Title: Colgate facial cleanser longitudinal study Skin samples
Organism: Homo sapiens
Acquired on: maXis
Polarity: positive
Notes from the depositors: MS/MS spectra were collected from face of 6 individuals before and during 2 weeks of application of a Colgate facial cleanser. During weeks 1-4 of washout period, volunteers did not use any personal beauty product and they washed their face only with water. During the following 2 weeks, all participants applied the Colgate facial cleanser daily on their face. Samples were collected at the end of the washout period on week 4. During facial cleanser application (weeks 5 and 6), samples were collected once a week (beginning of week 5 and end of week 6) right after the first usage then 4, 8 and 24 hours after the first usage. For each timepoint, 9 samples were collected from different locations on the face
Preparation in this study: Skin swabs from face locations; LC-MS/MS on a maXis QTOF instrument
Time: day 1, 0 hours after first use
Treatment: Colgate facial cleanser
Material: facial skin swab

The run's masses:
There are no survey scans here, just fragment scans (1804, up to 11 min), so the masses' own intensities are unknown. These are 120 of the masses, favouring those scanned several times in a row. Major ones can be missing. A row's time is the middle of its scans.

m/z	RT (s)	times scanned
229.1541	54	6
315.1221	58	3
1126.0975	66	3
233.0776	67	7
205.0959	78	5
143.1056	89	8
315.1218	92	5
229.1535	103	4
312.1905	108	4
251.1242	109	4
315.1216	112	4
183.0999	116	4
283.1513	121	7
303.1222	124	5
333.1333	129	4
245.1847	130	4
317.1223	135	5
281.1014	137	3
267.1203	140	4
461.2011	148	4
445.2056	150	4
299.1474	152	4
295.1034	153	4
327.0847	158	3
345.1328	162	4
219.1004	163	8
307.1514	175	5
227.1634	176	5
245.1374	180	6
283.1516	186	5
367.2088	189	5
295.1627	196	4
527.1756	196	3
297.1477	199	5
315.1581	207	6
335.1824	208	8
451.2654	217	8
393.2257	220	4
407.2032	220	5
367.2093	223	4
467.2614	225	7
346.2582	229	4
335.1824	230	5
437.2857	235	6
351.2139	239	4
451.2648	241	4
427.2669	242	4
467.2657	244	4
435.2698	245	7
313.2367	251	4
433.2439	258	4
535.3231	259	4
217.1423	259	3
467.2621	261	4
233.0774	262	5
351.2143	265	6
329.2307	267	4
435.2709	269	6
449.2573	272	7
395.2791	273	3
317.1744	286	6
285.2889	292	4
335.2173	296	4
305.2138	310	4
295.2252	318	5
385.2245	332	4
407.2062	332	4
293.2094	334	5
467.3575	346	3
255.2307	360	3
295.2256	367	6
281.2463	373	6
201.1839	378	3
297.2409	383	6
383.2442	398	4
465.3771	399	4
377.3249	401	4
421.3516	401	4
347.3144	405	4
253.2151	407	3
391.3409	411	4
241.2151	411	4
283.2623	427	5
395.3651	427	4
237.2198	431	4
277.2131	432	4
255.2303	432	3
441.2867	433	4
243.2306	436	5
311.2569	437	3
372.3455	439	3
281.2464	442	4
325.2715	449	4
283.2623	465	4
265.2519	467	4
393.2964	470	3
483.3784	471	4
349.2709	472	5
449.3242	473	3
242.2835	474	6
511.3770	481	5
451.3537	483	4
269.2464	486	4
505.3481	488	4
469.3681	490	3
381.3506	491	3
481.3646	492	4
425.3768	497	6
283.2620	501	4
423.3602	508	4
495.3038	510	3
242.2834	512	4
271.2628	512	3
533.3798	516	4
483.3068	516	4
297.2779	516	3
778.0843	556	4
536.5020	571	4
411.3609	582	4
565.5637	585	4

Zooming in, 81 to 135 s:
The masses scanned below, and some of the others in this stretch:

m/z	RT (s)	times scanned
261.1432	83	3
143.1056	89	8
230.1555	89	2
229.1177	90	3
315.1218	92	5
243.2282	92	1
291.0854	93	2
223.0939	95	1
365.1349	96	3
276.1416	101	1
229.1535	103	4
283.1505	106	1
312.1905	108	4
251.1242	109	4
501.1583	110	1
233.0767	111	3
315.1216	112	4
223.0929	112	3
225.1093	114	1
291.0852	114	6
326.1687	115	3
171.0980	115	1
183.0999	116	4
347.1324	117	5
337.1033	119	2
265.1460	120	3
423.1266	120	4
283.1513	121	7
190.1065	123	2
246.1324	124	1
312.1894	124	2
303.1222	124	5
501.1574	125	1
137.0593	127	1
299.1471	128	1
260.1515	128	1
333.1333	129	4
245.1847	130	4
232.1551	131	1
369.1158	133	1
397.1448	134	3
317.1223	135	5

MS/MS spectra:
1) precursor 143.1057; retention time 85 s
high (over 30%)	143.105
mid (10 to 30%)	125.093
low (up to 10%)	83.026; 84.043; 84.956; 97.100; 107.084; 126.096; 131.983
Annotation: The ion is C8H15O2+. A better scan would help confirm this.

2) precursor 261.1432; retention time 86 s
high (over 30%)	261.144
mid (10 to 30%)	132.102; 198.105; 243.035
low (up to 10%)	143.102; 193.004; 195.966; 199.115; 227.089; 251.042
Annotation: The ion is C11H21N2O5+. A better scan would help confirm this.

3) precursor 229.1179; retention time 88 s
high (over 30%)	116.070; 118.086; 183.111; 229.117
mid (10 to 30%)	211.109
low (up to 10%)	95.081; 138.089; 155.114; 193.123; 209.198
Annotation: C10H17N2O4+; most likely C10H16N2O4 as [M+H]+. No structure assigned. Estimated probability 0.83. Likely class: Carboxylic acids and derivatives. A better scan would help confirm this.
Annotated peaks: 116.070: C5H10NO2+; 118.086: C5H12NO2+; 183.111: C9H15N2O2+ (CH2O2 lost); 229.117: C10H17N2O4+ precursor
Chance of each structure for C10H16N2O4 [M+H]+: Pyroglutamylvaline, CC(C)C(NC(=O)C1CCC(=O)N1)C(=O)O: 0.24; Hydroxyprolyl-Proline, O=C(O)C1CCCN1C(=O)C1CC(O)CN1: 0.04; something else: 0.72

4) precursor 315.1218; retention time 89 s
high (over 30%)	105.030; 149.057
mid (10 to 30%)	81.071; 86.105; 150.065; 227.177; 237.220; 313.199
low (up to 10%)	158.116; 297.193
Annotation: Best ion formula, uncertain: C18H19O5+. Much of the strong signal is not assigned to this ion.

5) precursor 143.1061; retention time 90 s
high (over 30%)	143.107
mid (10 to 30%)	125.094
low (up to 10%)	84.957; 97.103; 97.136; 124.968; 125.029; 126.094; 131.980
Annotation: The ion is C8H15O2+.

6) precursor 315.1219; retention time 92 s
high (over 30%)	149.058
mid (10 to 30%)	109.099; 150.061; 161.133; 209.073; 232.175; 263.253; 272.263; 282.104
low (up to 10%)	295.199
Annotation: Best ion formula, uncertain: C18H19O5+. A better scan would help confirm this. Much of the strong signal is not assigned to this ion.

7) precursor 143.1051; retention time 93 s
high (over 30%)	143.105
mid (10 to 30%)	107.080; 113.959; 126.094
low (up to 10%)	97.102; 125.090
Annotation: Best ion formula, uncertain: C8H15O2+. A better scan would help confirm this.

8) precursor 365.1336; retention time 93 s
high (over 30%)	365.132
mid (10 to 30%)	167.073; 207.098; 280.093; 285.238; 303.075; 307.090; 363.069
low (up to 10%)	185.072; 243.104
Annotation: Best ion formula, uncertain: C20H22NaO5+. Another ion of the same compound would help confirm this.

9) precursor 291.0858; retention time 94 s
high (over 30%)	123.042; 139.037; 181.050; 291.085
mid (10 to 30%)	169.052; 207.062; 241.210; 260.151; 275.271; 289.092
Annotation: C15H15O6+; most likely C15H14O6 as [M+H]+. No structure assigned. Much of the strong signal is not assigned to this ion.

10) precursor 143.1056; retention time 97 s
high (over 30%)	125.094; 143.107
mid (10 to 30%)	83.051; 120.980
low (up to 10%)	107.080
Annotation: Best ion formula, uncertain: C8H15O2+.

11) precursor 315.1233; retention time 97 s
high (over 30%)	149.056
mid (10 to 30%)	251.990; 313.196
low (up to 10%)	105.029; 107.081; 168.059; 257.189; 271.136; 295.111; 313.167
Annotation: Best ion formula, uncertain: C18H19O5+. A better scan would help confirm this. Much of the strong signal is not assigned to this ion.

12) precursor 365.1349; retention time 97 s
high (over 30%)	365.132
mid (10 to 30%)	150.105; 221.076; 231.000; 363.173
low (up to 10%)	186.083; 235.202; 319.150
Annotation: Best ion formula, uncertain: C20H22NaO5+. Another ion of the same compound would help confirm this.

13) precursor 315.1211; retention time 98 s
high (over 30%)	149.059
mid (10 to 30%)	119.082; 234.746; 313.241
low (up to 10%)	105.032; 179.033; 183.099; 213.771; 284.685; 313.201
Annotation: Tentatively Diethylene glycol dibenzoate, O=C(OCCOCCOC(=O)c1ccccc1)c1ccccc1 (C18H18O5, [M+H]+). Estimated probability 0.56.
Annotated peaks: 149.059: C9H9O2+; 179.033: C9H7O4+
Chance of each structure for C18H18O5 [M+H]+: Diethylene glycol dibenzoate, O=C(OCCOCCOC(=O)c1ccccc1)c1ccccc1: 0.56; something else: 0.44

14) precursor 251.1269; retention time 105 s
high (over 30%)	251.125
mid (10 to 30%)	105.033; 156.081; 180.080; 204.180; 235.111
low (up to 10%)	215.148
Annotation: Best ion formula, uncertain: C12H20NaO4+. A better scan would help confirm this.

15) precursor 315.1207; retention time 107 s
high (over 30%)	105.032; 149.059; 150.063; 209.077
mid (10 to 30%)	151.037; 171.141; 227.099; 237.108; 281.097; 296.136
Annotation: Best ion formula, uncertain: C18H19O5+. A better scan would help confirm this. Much of the strong signal is not assigned to this ion.

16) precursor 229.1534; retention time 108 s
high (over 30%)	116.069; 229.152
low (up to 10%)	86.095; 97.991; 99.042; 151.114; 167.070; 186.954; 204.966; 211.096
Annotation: The ion is C11H21N2O3+. A better scan would help confirm this.

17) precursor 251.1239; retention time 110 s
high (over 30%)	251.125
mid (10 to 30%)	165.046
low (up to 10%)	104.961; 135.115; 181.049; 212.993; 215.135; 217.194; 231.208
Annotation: Best ion formula, uncertain: C12H20NaO4+. A better scan would help confirm this.

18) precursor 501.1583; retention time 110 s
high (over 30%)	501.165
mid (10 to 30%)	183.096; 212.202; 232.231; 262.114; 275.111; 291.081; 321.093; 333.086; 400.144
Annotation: Neutral losses: C6H12O6 to 321.093.

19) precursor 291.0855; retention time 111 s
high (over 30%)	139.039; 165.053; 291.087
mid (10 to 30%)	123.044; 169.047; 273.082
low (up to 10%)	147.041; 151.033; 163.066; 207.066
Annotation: Tentatively epicatechin, Oc1cc(O)c2c(c1)OC(c1ccc(O)c(O)c1)C(O)C2 or a related isomer (C15H14O6, [M+H]+). A better scan would help confirm this. Estimated probability 0.51.
Annotated peaks: 123.044: C7H7O2+; 139.039: C7H7O3+; 165.053: C9H9O3+; 207.066: C11H11O4+ (C4H4O2 lost); 291.087: C15H15O6+ precursor
Chance of each structure for C15H14O6 [M+H]+: epicatechin, Oc1cc(O)c2c(c1)OC(c1ccc(O)c(O)c1)C(O)C2: 0.23; 3`,4,4`,5,7-Pentahydroxyflavan, Oc1cc(O)c2c(c1)OC(c1ccc(O)c(O)c1)CC2O: 0.07; something else: 0.70

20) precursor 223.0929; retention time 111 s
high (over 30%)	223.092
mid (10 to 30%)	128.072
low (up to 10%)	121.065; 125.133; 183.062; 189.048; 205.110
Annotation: Best ion formula, uncertain: C10H16NaO4+. A better scan would help confirm this.

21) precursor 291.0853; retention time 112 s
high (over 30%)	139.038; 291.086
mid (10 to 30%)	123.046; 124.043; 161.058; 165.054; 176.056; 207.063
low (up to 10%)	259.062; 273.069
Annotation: Tentatively epicatechin, Oc1cc(O)c2c(c1)OC(c1ccc(O)c(O)c1)C(O)C2 or a related isomer (C15H14O6, [M+H]+). Estimated probability 0.63. Likely class: Flavonoids.
Annotated peaks: 139.038: C7H7O3+; 165.054: C9H9O3+; 207.063: C11H11O4+ (C4H4O2 lost); 291.086: C15H15O6+ precursor
Chance of each structure for C15H14O6 [M+H]+: epicatechin, Oc1cc(O)c2c(c1)OC(c1ccc(O)c(O)c1)C(O)C2: 0.31; 3`,4,4`,5,7-Pentahydroxyflavan, Oc1cc(O)c2c(c1)OC(c1ccc(O)c(O)c1)CC2O: 0.04; something else: 0.65

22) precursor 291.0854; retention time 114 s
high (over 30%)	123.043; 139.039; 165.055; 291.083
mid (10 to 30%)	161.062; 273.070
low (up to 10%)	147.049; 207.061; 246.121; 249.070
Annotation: Tentatively epicatechin, Oc1cc(O)c2c(c1)OC(c1ccc(O)c(O)c1)C(O)C2 or a related isomer (C15H14O6, [M+H]+). A better scan would help confirm this. Estimated probability 0.59.
Annotated peaks: 123.043: C7H7O2+; 139.039: C7H7O3+; 165.055: C9H9O3+; 291.083: C15H15O6+ precursor
Chance of each structure for C15H14O6 [M+H]+: epicatechin, Oc1cc(O)c2c(c1)OC(c1ccc(O)c(O)c1)C(O)C2: 0.31; 2-(2,3-dihydroxyphenyl)-3,4-dihydro-2H-chromene-3,5,7-triol, Oc1cc(O)c2c(c1)OC(c1cccc(O)c1O)C(O)C2: 0.04; something else: 0.65

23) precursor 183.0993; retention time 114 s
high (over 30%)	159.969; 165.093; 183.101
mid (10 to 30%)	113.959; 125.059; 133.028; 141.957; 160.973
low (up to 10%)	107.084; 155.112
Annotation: Best ion formula, uncertain: C10H15O3+.

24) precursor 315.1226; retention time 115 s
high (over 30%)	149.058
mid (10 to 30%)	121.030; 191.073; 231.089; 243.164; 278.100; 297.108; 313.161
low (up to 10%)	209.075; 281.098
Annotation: C18H19O5+; most likely C18H18O5 as [M+H]+. No structure assigned. Much of the strong signal is not assigned to this ion.

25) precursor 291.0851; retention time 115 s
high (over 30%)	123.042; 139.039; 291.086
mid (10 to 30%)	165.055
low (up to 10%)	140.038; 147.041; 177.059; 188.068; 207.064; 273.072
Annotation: Tentatively epicatechin, Oc1cc(O)c2c(c1)OC(c1ccc(O)c(O)c1)C(O)C2 or a related isomer (C15H14O6, [M+H]+). Estimated probability 0.59. Likely class: Flavonoids. A better scan would help confirm this.
Annotated peaks: 139.039: C7H7O3+; 165.055: C9H9O3+; 207.064: C11H11O4+ (C4H4O2 lost); 291.086: C15H15O6+ precursor
Chance of each structure for C15H14O6 [M+H]+: epicatechin, Oc1cc(O)c2c(c1)OC(c1ccc(O)c(O)c1)C(O)C2: 0.31; 2-(2,3-dihydroxyphenyl)-3,4-dihydro-2H-chromene-3,5,7-triol, Oc1cc(O)c2c(c1)OC(c1cccc(O)c1O)C(O)C2: 0.04; something else: 0.65

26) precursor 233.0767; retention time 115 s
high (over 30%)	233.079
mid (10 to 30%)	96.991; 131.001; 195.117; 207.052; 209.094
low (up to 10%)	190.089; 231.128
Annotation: Best ion formula, uncertain: C11H14NaO4+. A better scan would help confirm this.

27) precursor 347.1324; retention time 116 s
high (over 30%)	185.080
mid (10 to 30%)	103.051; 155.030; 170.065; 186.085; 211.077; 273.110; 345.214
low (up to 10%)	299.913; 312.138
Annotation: C15H23O9+; most likely C15H22O9 as [M+H]+. No structure assigned. Estimated probability 0.83.
Annotated peaks: 185.080: C9H13O4+

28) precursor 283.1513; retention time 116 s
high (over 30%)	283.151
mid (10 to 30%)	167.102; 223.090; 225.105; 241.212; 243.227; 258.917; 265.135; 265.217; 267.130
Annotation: Best ion formula, uncertain: C15H23O5+. A better scan would help confirm this. Much of the strong signal is not assigned to this ion.

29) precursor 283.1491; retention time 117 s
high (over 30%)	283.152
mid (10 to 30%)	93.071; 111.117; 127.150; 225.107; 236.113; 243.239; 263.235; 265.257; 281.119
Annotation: By mass alone: 111.117 C8H15+, 93.071 C7H9+.

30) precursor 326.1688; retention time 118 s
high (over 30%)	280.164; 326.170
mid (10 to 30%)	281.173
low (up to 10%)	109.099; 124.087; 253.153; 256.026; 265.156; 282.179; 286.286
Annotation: C15H24N3O5+; most likely C15H23N3O5 as [M+H]+. No structure assigned. Estimated probability 0.78. Likely class: Carboxylic acids and derivatives.
Annotated peaks: 124.087: C6H10N3+; 253.153: C13H21N2O3+ (C2H3NO2 lost); 265.156: C14H21N2O3+ (CH3NO2 lost); 280.164: C14H22N3O3+ (CH2O2 lost); 282.179: C14H24N3O3+ (CO2 lost); 326.170: C15H24N3O5+ precursor
Chance of each structure for C15H23N3O5 [M+H]+: O=C(O)CCCCCCCC(=O)NC(Cc1cnc[nH]1)C(=O)O (in silico): 0.20; something else: 0.80

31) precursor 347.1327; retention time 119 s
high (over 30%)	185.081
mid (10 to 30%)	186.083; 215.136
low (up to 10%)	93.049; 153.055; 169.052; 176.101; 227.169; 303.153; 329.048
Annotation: C15H23O9+; most likely C15H22O9 as [M+H]+. No structure assigned. Estimated probability 0.83.
Annotated peaks: 153.055: C8H9O3+; 185.081: C9H13O4+

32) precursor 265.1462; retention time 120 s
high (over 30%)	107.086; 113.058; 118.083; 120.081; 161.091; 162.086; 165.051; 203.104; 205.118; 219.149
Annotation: By mass alone: 120.081 C8H10N+, 107.086 C8H11+.

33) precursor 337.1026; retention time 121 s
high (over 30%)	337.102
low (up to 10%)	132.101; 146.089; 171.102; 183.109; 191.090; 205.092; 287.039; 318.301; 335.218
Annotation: Best ion formula, uncertain: C18H18NaO5+. Another ion of the same compound would help confirm this.

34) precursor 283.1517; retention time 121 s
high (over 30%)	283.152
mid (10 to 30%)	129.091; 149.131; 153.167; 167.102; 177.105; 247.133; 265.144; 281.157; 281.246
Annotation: Best ion formula, uncertain: C15H23O5+. A better scan would help confirm this.

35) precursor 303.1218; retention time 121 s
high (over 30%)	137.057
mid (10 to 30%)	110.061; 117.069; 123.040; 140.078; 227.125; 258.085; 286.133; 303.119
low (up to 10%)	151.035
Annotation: The ion is C17H19O5+. A better scan would help confirm this. Much of the strong signal is not assigned to this ion.

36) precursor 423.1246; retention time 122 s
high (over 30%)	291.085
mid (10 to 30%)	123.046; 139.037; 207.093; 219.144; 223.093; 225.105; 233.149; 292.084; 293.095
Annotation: The ion is C20H23O10+. A better scan would help confirm this. Much of the strong signal is not assigned to this ion.

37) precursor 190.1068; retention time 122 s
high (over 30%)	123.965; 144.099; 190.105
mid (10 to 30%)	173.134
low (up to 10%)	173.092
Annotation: The ion is C8H16NO4+.

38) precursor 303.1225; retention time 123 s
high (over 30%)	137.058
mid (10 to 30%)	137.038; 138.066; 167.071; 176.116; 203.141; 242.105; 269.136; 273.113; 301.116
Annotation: C17H19O5+; most likely C17H18O5 as [M+H]+. No structure assigned. Estimated probability 0.83.
Annotated peaks: 137.058: C8H9O2+; 167.071: C9H11O3+; 203.141: C14H19O+ (C3O4 lost); 273.113: C16H17O4+ (CH2O lost)

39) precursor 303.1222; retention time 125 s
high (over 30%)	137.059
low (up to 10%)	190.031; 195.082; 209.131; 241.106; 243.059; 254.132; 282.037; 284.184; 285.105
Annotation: C17H19O5+; most likely C17H18O5 as [M+H]+. No structure assigned. Estimated probability 0.81.
Annotated peaks: 137.059: C8H9O2+

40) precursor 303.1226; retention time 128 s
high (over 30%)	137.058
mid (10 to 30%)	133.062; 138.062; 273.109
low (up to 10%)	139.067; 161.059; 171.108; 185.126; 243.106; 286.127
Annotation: C17H19O5+; most likely C17H18O5 as [M+H]+. No structure assigned. Much of the strong signal is not assigned to this ion.

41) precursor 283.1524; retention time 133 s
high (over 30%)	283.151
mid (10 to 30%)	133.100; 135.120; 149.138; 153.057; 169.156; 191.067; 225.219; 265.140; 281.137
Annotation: Best ion formula, uncertain: C15H23O5+. A better scan would help confirm this.

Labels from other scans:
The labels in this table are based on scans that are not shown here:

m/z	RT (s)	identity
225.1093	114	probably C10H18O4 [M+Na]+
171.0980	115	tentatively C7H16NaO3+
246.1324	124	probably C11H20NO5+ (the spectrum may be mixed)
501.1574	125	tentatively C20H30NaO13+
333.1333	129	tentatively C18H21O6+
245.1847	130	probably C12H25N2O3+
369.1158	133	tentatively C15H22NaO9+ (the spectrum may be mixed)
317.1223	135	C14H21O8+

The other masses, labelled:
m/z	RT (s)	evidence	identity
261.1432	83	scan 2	probably C11H21N2O5+
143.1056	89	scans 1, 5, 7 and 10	probably C8H15O2+
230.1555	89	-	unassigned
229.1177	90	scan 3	probably C10H16N2O4 [M+H]+
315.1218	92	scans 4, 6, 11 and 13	tentatively Diethylene glycol dibenzoate, C18H18O5 [M+H]+, usually a lab contaminant
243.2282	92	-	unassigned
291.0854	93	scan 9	probably C15H14O6 [M+H]+ (the spectrum may be mixed)
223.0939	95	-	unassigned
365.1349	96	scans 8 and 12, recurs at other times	tentatively C20H22NaO5+ (perhaps background, or a peak's tail)
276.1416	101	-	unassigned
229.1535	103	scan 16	probably C11H21N2O3+
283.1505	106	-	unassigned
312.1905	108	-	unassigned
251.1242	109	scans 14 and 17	tentatively C12H20NaO4+
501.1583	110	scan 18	unassigned
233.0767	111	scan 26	tentatively C11H14NaO4+
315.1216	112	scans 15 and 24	probably C18H18O5 [M+H]+ (the spectrum may be mixed)
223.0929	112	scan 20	tentatively C10H16NaO4+
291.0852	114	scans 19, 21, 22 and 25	tentatively epicatechin or an isomer, C15H14O6 [M+H]+
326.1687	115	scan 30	probably C15H23N3O5 [M+H]+
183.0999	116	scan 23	tentatively C10H15O3+
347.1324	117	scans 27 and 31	probably C15H22O9 [M+H]+
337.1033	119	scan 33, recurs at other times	tentatively C18H18NaO5+ (perhaps background, or a peak's tail)
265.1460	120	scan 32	unassigned
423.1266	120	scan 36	probably C20H23O10+ (the spectrum may be mixed)
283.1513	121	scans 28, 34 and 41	tentatively C15H23O5+ (the spectrum may be mixed)
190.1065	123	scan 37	probably C8H16NO4+
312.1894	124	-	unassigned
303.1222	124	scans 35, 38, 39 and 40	probably C17H18O5 [M+H]+
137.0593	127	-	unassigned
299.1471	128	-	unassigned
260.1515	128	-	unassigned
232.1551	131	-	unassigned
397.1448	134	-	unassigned